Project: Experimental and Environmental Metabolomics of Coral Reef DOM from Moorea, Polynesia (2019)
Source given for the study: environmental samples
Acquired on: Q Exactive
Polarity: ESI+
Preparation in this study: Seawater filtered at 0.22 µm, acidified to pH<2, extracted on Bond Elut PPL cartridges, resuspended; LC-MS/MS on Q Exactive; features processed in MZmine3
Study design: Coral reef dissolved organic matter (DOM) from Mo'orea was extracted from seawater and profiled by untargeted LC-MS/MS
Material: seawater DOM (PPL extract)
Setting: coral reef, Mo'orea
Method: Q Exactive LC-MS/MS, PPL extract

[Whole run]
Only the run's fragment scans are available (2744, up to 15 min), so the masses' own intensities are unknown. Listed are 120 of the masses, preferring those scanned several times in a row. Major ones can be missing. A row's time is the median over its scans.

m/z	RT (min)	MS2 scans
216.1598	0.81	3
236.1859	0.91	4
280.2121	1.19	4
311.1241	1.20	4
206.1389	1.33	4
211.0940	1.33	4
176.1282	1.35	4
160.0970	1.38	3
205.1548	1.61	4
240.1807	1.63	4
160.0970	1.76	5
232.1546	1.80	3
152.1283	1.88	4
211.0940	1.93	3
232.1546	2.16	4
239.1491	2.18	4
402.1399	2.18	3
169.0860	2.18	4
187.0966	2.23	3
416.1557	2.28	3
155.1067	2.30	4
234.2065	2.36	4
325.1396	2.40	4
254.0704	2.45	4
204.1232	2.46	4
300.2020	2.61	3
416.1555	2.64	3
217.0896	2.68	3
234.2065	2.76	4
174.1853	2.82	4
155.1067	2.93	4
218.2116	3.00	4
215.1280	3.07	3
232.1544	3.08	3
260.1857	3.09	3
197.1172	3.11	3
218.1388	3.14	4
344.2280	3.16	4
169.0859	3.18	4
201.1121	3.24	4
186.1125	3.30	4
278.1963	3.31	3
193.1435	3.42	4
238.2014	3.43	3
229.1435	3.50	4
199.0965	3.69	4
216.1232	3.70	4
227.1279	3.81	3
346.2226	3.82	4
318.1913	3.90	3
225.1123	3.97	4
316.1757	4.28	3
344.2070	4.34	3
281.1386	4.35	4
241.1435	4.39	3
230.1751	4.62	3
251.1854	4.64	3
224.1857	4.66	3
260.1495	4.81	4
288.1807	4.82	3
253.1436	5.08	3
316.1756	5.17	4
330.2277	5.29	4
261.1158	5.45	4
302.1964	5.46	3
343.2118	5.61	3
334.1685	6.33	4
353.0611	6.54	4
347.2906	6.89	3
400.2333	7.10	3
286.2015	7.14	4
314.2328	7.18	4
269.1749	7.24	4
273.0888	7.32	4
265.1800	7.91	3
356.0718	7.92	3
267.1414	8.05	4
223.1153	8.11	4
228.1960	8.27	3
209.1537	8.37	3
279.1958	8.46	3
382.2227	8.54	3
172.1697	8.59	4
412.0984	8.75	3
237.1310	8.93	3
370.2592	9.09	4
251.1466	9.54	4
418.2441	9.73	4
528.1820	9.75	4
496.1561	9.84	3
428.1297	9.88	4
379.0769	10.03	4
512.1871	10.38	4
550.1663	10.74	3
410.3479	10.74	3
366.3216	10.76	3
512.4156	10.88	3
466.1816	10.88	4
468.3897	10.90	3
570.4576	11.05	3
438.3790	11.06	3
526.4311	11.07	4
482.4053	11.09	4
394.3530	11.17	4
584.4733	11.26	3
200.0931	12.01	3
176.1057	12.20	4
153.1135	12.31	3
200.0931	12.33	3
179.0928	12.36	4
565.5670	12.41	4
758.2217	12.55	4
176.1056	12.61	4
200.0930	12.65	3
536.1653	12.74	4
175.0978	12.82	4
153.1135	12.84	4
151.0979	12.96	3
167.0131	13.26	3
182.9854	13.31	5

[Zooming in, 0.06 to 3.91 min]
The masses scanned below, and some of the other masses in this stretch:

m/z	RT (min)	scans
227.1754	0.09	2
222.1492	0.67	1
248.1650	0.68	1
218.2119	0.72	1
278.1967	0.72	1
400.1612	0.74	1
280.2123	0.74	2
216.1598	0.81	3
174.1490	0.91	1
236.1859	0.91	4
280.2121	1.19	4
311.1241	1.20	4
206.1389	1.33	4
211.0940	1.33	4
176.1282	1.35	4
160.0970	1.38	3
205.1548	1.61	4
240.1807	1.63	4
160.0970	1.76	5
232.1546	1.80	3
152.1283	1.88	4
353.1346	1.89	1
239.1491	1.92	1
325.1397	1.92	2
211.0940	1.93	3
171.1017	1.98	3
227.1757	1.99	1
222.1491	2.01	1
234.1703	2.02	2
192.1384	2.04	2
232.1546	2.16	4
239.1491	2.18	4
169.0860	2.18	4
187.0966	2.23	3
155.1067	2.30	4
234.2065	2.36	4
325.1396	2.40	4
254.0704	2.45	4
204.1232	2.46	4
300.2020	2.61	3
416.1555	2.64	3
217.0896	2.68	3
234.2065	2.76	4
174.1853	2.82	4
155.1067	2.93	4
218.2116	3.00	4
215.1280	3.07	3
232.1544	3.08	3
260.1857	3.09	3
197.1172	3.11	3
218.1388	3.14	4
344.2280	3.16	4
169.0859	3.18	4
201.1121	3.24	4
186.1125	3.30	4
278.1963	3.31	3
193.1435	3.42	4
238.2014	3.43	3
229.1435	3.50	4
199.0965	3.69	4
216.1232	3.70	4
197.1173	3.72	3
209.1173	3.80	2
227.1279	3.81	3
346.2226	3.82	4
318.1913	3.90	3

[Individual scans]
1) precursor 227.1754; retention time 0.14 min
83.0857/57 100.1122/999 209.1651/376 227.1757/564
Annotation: Ion formula C12H23N2O2+; adduct and structure open.
Peak assignments: 227.1757: precursor; 209.1651: C12H21N2O+ (H2O lost); 100.1122: C6H14N+ (C6H9NO2 lost); 83.0857: C6H11+ (C6H12N2O2 lost)

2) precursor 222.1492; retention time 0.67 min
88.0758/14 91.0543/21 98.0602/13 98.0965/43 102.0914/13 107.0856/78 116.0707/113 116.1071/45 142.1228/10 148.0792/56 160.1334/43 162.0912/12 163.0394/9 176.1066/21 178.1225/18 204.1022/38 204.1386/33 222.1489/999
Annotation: Ion formula C13H20NO2+; adduct and structure open.
Peak assignments: 222.1489: precursor; 204.1386: C13H18NO+ (H2O lost); 178.1225: C11H16NO+ (C2H4O lost); 176.1066: C11H14NO+ (C2H6O lost); 162.0912: C10H12NO+ (C3H8O lost); 142.1228: C8H16NO+ (C5H4O lost); 116.1071: C6H14NO+ (C7H6O lost); 116.0707: C5H10NO2+ (C8H10 lost); 107.0856: C8H11+ (C5H9NO2 lost); 102.0914: C5H12NO+ (C8H8O lost); 98.0965: C6H12N+ (C7H8O2 lost); 98.0602: C5H8NO+ (C8H12O lost); 91.0543: C7H7+ (C6H13NO2 lost); 88.0758: C4H10NO+ (C9H10O lost)

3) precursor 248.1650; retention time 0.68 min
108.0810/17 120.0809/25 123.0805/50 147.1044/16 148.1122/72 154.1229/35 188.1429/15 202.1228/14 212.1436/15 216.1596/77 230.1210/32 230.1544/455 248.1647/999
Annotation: Likely formula C15H21NO2 ([M+H]+, ion C15H22NO2+).
Peak assignments: 248.1647: precursor; 230.1544: C15H20NO+ (H2O lost); 154.1229: C9H16NO+ (C6H6O lost); 148.1122: C10H14N+ (C5H8O2 lost); 120.0809: C8H10N+ (C7H12O2 lost)

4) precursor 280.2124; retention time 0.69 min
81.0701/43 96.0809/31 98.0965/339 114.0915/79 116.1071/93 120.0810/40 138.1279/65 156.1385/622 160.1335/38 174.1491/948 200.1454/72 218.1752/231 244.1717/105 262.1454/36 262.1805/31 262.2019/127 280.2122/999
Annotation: Likely formula C13H29NO5 ([M+H]+, ion C13H30NO5+).
Peak assignments: 280.2122: precursor; 262.2019: C13H28NO4+ (H2O lost); 218.1752: C11H24NO3+ (C2H6O2 lost); 174.1491: C9H20NO2+ (C4H10O3 lost); 138.1279: C9H16N+; 120.0810: C8H10N+; 116.1071: C6H14NO+ (C7H16O4 lost); 114.0915: C6H12NO+; 98.0965: C6H12N+; 81.0701: C6H9+

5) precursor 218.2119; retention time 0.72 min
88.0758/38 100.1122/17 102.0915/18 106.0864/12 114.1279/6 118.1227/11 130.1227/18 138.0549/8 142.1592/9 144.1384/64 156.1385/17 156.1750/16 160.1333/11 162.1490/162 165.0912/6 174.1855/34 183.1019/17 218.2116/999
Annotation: Ion formula C12H28NO2+; adduct and structure open.
Peak assignments: 218.2116: precursor; 174.1855: C10H24NO+ (C2H4O lost); 162.1490: C8H20NO2+ (C4H8 lost); 160.1333: C8H18NO2+ (C4H10 lost); 156.1750: C10H22N+ (C2H6O2 lost); 156.1385: C9H18NO+; 144.1384: C8H18NO+ (C4H10O lost); 142.1592: C9H20N+ (C3H8O2 lost); 130.1227: C7H16NO+ (C5H12O lost); 118.1227: C6H16NO+ (C6H12O lost); 106.0864: C4H12NO2+ (C8H16 lost); 102.0915: C5H12NO+ (C7H16O lost); 100.1122: C6H14N+ (C6H14O2 lost); 88.0758: C4H10NO+ (C8H18O lost)

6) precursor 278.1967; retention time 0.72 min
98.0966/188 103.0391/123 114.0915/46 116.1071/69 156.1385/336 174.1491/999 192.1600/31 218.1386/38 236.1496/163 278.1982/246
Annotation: Ion formula C13H28NO5+; adduct and structure open.
Peak assignments: 278.1982: precursor; 236.1496: C10H22NO5+ (C3H6 lost); 174.1491: C9H20NO2+ (C4H8O3 lost); 156.1385: C9H18NO+ (C4H10O4 lost); 116.1071: C6H14NO+ (C7H14O4 lost); 114.0915: C6H12NO+ (C7H16O4 lost); 103.0391: C4H7O3+ (C9H21NO2 lost); 98.0966: C6H12N+ (C7H16O5 lost)

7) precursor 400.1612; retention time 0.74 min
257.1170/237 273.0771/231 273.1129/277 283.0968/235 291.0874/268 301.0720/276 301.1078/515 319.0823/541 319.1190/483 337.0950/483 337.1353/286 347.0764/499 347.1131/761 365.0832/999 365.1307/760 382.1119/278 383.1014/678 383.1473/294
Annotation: Likely formula C18H22O9 ([M+NH4]+, ion C18H26NO9+).

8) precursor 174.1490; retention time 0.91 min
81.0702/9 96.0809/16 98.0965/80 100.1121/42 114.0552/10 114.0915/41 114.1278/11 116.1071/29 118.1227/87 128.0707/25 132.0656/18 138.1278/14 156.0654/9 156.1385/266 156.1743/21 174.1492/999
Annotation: Ion formula C9H20NO2+; adduct and structure open.
Peak assignments: 174.1492: precursor; 156.1385: C9H18NO+ (H2O lost); 138.1278: C9H16N+ (2 H2O lost); 118.1227: C6H16NO+ (C3H4O lost); 116.1071: C6H14NO+ (C3H6O lost); 114.1278: C7H16N+ (C2H4O2 lost); 114.0915: C6H12NO+ (C3H8O lost); 100.1121: C6H14N+ (C3H6O2 lost); 98.0965: C6H12N+ (C3H8O2 lost); 96.0809: C6H10N+

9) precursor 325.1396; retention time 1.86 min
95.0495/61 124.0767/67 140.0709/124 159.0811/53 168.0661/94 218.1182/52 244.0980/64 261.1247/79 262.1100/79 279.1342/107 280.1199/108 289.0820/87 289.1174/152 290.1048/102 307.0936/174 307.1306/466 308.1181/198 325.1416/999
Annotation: Ion formula C15H21N2O6+; adduct and structure open.

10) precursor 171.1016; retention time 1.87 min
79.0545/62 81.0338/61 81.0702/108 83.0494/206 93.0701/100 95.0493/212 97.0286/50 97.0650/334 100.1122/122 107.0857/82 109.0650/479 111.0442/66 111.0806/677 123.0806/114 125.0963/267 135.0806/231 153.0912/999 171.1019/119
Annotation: Likely formula C9H14O3 ([M+H]+, ion C9H15O3+).
Peak assignments: 171.1019: precursor; 153.0912: C9H13O2+ (H2O lost); 125.0963: C8H13O+ (CH2O2 lost); 111.0806: C7H11O+ (C2H4O2 lost); 111.0442: C6H7O2+ (C3H8O lost); 109.0650: C7H9O+ (C2H6O2 lost); 107.0857: C8H11+ (CH2O2 + H2O lost); 97.0650: C6H9O+ (C3H6O2 lost); 97.0286: C5H5O2+ (C4H10O lost); 95.0493: C6H7O+ (C3H8O2 lost); 93.0701: C7H9+ (C2H6O3 lost); 83.0494: C5H7O+ (C4H8O2 lost); 81.0702: C6H9+ (C3H6O3 lost); 81.0338: C5H5O+ (C4H10O2 lost); 79.0545: C6H7+ (C3H8O3 lost)

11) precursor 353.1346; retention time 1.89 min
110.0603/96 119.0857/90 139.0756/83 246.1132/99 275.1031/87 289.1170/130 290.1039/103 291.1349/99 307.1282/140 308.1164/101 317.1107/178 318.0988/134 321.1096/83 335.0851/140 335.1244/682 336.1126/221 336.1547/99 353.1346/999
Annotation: Best ion formula, uncertain: C16H21N2O7+.
Peak assignments: 353.1346: precursor; 335.1244: C16H19N2O6+ (H2O lost); 307.1282: C15H19N2O5+ (CH2O2 lost); 291.1349: C15H19N2O4+ (CH2O3 lost); 275.1031: C14H15N2O4+ (C2H6O3 lost); 246.1132: C14H16NO3+ (C2H5NO4 lost); 139.0756: C8H11O2+; 119.0857: C9H11+; 110.0603: C6H8NO+

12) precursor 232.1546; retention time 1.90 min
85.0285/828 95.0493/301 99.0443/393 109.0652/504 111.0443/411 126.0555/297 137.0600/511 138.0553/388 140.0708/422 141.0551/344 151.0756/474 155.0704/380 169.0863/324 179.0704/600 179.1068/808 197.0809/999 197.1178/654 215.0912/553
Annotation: Ion formula C11H22NO4+; adduct and structure open.
Peak assignments: 197.1178: C11H17O3+ (H2O + NH3 lost); 179.1068: C11H15O2+ (2 H2O + NH3 lost); 169.0863: C9H13O3+; 155.0704: C8H11O3+; 151.0756: C9H11O2+; 137.0600: C8H9O2+; 126.0555: C6H8NO2+; 111.0443: C6H7O2+; 109.0652: C7H9O+; 99.0443: C5H7O2+ (C6H15NO2 lost); 95.0493: C6H7O+; 85.0285: C4H5O2+ (C7H17NO2 lost)

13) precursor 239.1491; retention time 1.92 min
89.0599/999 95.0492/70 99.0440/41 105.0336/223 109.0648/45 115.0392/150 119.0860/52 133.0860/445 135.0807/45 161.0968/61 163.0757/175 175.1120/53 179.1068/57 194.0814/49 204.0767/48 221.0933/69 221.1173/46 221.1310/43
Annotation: [M+H]+ of C10H22O6; a weak lead is pentaethylene glycol, OCCOCCOCCOCCOCCO or something close to it. A better scan would help confirm this.
Peak assignments: 119.0860: C9H11+; 115.0392: C5H7O3+; 109.0648: C7H9O+; 105.0336: C7H5O+; 99.0440: C5H7O2+; 95.0492: C6H7O+; 89.0599: C4H9O2+ (C6H14O4 lost)
Structure candidates for C10H22O6 [M+H]+, most likely first: pentaethylene glycol, OCCOCCOCCOCCOCCO, p=39%; none of these, p=61%

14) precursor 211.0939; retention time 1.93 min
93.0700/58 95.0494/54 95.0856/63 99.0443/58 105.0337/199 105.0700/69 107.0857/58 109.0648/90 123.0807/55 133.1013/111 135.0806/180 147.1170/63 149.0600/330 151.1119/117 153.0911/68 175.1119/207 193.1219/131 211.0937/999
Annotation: Best ion formula, uncertain: C9H16NaO4+. A better scan would help confirm this.

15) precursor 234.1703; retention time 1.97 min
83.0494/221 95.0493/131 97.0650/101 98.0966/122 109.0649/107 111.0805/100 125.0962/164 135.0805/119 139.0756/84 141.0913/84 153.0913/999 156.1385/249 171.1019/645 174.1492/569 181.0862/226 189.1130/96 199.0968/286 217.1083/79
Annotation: Ion formula C11H24NO4+; adduct and structure open.
Peak assignments: 189.1130: C9H17O4+ (C2H7N lost); 174.1492: C9H20NO2+ (C2H4O2 lost); 171.1019: C9H15O3+; 156.1385: C9H18NO+ (C2H6O3 lost); 153.0913: C9H13O2+; 141.0913: C8H13O2+; 139.0756: C8H11O2+; 125.0962: C8H13O+; 111.0805: C7H11O+; 109.0649: C7H9O+; 97.0650: C6H9O+; 95.0493: C6H7O+; 83.0494: C5H7O+

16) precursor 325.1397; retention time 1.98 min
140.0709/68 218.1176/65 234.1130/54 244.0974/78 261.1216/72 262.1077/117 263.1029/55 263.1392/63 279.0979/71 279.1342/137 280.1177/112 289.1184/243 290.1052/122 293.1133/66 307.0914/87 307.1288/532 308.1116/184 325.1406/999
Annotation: Ion formula C15H21N2O6+; adduct and structure open.
Peak assignments: 325.1406: precursor; 307.1288: C15H19N2O5+ (H2O lost); 293.1133: C14H17N2O5+ (CH4O lost); 289.1184: C15H17N2O4+ (2 H2O lost); 280.1177: C14H18NO5+ (CH3NO lost); 279.1342: C14H19N2O4+ (CH2O2 lost); 279.0979: C13H15N2O5+ (C2H6O lost); 263.1392: C14H19N2O3+ (CH2O3 lost); 263.1029: C13H15N2O4+ (C2H6O2 lost); 262.1077: C14H16NO4+ (CH5NO2 lost); 244.0974: C14H14NO3+; 234.1130: C13H16NO3+ (C2H5NO3 lost); 218.1176: C13H16NO2+ (C2H5NO4 lost); 140.0709: C7H10NO2+ (C8H11NO4 lost)

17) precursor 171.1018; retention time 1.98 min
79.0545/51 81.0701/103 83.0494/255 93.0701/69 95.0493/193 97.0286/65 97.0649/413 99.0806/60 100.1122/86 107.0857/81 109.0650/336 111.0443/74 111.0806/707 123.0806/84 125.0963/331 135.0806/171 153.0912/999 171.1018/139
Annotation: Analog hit: Allyl hexanoate | C=CCOC(=O)CCCCC | [M+H]+ | delta +13.9793 | +O -H2. Formula C9H14O3, [M+H]+. The scaffold is a hypothesis.
Peak assignments: 171.1018: precursor; 153.0912: C9H13O2+ (H2O lost); 125.0963: C8H13O+ (CH2O2 lost); 111.0806: C7H11O+ (C2H4O2 lost); 111.0443: C6H7O2+ (C3H8O lost); 109.0650: C7H9O+ (C2H6O2 lost); 99.0806: C6H11O+ (C3H4O2 lost); 97.0649: C6H9O+ (C3H6O2 lost); 97.0286: C5H5O2+ (C4H10O lost); 95.0493: C6H7O+ (C3H8O2 lost); 93.0701: C7H9+ (C2H6O3 lost); 83.0494: C5H7O+ (C4H8O2 lost); 81.0701: C6H9+ (C3H6O3 lost); 79.0545: C6H7+ (C3H8O3 lost)

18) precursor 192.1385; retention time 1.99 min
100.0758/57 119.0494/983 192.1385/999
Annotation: Ion formula C12H18NO+; adduct and structure open. Class: Benzene and substituted derivatives.
Peak assignments: 192.1385: precursor; 119.0494: C8H7O+ (C4H11N lost); 100.0758: C5H10NO+ (C7H8 lost)

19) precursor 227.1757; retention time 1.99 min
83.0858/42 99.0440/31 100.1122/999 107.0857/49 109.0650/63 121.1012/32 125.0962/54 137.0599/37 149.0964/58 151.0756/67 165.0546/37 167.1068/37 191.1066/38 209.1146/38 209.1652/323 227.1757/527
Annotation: Ion formula C12H23N2O2+; adduct and structure open.
Peak assignments: 227.1757: precursor; 209.1652: C12H21N2O+ (H2O lost); 125.0962: C8H13O+ (C4H10N2O lost); 109.0650: C7H9O+ (C5H14N2O lost); 107.0857: C8H11+ (C4H12N2O2 lost); 100.1122: C6H14N+ (C6H9NO2 lost); 83.0858: C6H11+ (C6H12N2O2 lost)

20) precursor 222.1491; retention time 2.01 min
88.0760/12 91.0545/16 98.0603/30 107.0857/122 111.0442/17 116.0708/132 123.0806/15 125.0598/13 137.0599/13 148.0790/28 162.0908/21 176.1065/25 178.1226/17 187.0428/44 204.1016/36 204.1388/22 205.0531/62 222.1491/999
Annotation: Ion formula C13H20NO2+; adduct and structure open. A better scan would help confirm this.
Peak assignments: 222.1491: precursor; 204.1388: C13H18NO+ (H2O lost); 178.1226: C11H16NO+ (C2H4O lost); 176.1065: C11H14NO+ (C2H6O lost); 162.0908: C10H12NO+ (C3H8O lost); 137.0599: C8H9O2+ (C5H11N lost); 125.0598: C7H9O2+ (C6H11N lost); 116.0708: C5H10NO2+ (C8H10 lost); 111.0442: C6H7O2+ (C7H13N lost); 107.0857: C8H11+ (C5H9NO2 lost); 98.0603: C5H8NO+ (C8H12O lost); 91.0545: C7H7+ (C6H13NO2 lost); 88.0760: C4H10NO+ (C9H10O lost)

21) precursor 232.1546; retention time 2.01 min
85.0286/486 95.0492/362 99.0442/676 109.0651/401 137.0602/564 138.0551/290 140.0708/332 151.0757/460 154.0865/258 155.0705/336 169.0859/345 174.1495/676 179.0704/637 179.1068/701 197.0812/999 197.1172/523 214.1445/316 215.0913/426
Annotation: Ion formula C11H22NO4+; adduct and structure open.
Peak assignments: 214.1445: C11H20NO3+ (H2O lost); 197.1172: C11H17O3+ (H2O + NH3 lost); 179.1068: C11H15O2+ (2 H2O + NH3 lost); 174.1495: C9H20NO2+ (C2H2O2 lost); 169.0859: C9H13O3+; 155.0705: C8H11O3+; 154.0865: C8H12NO2+; 151.0757: C9H11O2+; 137.0602: C8H9O2+; 109.0651: C7H9O+; 99.0442: C5H7O2+ (C6H15NO2 lost); 95.0492: C6H7O+; 85.0286: C4H5O2+ (C7H17NO2 lost)

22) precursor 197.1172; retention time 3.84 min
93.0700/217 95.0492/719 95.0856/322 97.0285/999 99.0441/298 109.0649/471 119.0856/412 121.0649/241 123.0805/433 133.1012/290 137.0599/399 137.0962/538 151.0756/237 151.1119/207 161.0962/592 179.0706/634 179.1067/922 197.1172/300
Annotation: Ion formula C11H17O3+; adduct and structure open.
Peak assignments: 197.1172: precursor; 179.1067: C11H15O2+ (H2O lost); 161.0962: C11H13O+ (2 H2O lost); 151.1119: C10H15O+ (CH2O2 lost); 151.0756: C9H11O2+ (C2H6O lost); 137.0962: C9H13O+ (C2H4O2 lost); 137.0599: C8H9O2+ (C3H8O lost); 121.0649: C8H9O+ (C3H8O2 lost); 119.0856: C9H11+ (C2H6O3 lost); 109.0649: C7H9O+ (C4H8O2 lost); 99.0441: C5H7O2+ (C6H10O lost); 97.0285: C5H5O2+ (C6H12O lost); 95.0856: C7H11+ (C4H6O3 lost); 95.0492: C6H7O+ (C5H10O2 lost); 93.0700: C7H9+ (C4H8O3 lost)

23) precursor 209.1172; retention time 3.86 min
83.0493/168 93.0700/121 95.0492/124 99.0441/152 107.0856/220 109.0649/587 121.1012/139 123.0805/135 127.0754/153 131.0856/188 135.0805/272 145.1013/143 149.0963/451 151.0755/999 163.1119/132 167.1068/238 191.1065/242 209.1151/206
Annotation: Ion formula C12H17O3+; adduct and structure open.
Peak assignments: 209.1151: precursor; 191.1065: C12H15O2+ (H2O lost); 167.1068: C10H15O2+ (C2H2O lost); 163.1119: C11H15O+ (CH2O2 lost); 151.0755: C9H11O2+ (C3H6O lost); 145.1013: C11H13+ (CH2O2 + H2O lost); 131.0856: C10H11+ (C2H6O3 lost); 127.0754: C7H11O2+ (C5H6O lost); 109.0649: C7H9O+ (C5H8O2 lost); 107.0856: C8H11+ (C4H6O3 lost); 99.0441: C5H7O2+ (C7H10O lost); 95.0492: C6H7O+ (C6H10O2 lost); 93.0700: C7H9+ (C5H8O3 lost); 83.0493: C5H7O+ (C7H10O2 lost)

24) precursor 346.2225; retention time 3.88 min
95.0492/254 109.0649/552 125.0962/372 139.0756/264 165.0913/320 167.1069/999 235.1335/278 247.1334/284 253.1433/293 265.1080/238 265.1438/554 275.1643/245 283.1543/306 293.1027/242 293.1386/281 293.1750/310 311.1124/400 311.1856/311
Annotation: Likely formula C17H28O6 ([M+NH4]+, ion C17H32NO6+).
Peak assignments: 311.1856: C17H27O5+ (H2O + NH3 lost); 293.1750: C17H25O4+ (2 H2O + NH3 lost); 283.1543: C15H23O5+; 275.1643: C17H23O3+; 265.1438: C15H21O4+; 253.1433: C14H21O4+; 247.1334: C15H19O3+; 235.1335: C14H19O3+; 167.1069: C10H15O2+ (C7H17NO4 lost); 165.0913: C10H13O2+; 139.0756: C8H11O2+; 125.0962: C8H13O+; 109.0649: C7H9O+; 95.0492: C6H7O+

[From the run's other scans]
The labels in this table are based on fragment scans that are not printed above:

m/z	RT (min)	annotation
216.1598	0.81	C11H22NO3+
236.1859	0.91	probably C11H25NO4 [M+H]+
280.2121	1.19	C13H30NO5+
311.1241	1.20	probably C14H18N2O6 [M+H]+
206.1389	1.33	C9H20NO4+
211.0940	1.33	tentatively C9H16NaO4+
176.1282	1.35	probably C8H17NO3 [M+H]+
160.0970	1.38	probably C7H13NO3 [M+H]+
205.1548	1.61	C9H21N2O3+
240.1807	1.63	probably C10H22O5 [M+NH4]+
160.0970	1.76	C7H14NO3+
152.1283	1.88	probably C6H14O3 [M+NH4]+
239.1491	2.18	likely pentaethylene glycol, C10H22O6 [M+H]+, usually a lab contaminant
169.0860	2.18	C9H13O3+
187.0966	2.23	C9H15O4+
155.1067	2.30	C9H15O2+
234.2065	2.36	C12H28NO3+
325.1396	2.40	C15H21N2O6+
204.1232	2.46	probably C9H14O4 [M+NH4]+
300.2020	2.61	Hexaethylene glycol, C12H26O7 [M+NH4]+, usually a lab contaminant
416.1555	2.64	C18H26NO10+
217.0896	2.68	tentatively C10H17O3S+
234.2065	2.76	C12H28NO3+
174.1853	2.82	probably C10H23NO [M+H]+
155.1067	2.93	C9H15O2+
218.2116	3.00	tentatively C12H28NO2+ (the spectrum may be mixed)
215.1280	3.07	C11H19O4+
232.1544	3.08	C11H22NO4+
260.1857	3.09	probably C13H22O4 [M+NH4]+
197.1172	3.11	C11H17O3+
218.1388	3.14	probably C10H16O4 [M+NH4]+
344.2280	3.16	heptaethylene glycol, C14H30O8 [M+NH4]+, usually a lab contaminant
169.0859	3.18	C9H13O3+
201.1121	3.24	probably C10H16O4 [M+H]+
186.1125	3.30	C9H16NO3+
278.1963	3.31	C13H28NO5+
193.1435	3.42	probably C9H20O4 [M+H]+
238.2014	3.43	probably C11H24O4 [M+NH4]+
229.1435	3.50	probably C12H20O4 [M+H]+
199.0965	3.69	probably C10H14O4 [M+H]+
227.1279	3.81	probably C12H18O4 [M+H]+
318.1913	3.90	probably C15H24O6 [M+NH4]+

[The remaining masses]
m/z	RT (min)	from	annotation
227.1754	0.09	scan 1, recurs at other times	C12H23N2O2+ (perhaps background, or a peak's tail)
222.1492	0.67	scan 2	C13H20NO2+
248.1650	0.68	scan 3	probably C15H21NO2 [M+H]+
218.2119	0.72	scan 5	C12H28NO2+
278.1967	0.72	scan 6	C13H28NO5+
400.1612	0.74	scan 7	probably C18H22O9 [M+NH4]+
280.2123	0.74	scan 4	probably C13H29NO5 [M+H]+
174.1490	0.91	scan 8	C9H20NO2+
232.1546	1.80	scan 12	C11H22NO4+
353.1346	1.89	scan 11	tentatively C16H21N2O7+
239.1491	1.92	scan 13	tentatively pentaethylene glycol or an isomer, C10H22O6 [M+H]+, usually a lab contaminant
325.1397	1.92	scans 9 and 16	probably C15H21N2O6+
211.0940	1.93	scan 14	tentatively C9H16NaO4+
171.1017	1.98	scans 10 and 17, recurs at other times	probably C9H14O3 [M+H]+ (perhaps background, or a peak's tail)
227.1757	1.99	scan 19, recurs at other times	C12H23N2O2+ (perhaps background, or a peak's tail)
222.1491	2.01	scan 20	probably C13H20NO2+
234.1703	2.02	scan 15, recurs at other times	C11H24NO4+ (perhaps background, or a peak's tail)
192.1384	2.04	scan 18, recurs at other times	C12H18NO+ (perhaps background, or a peak's tail)
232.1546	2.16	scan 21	C11H22NO4+
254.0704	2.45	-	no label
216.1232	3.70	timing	probably [M+NH4]+ of the molecule that gives 199.0965 (C10H14O4)
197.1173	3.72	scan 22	C11H17O3+
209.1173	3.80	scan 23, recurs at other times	C12H17O3+ (perhaps background, or a peak's tail)
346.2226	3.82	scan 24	probably C17H28O6 [M+NH4]+

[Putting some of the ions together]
- At 3.69 min, 2 masses probably come from one molecule, C10H14O4: 199.0965 [M+H]+ and 216.1232 [M+NH4]+.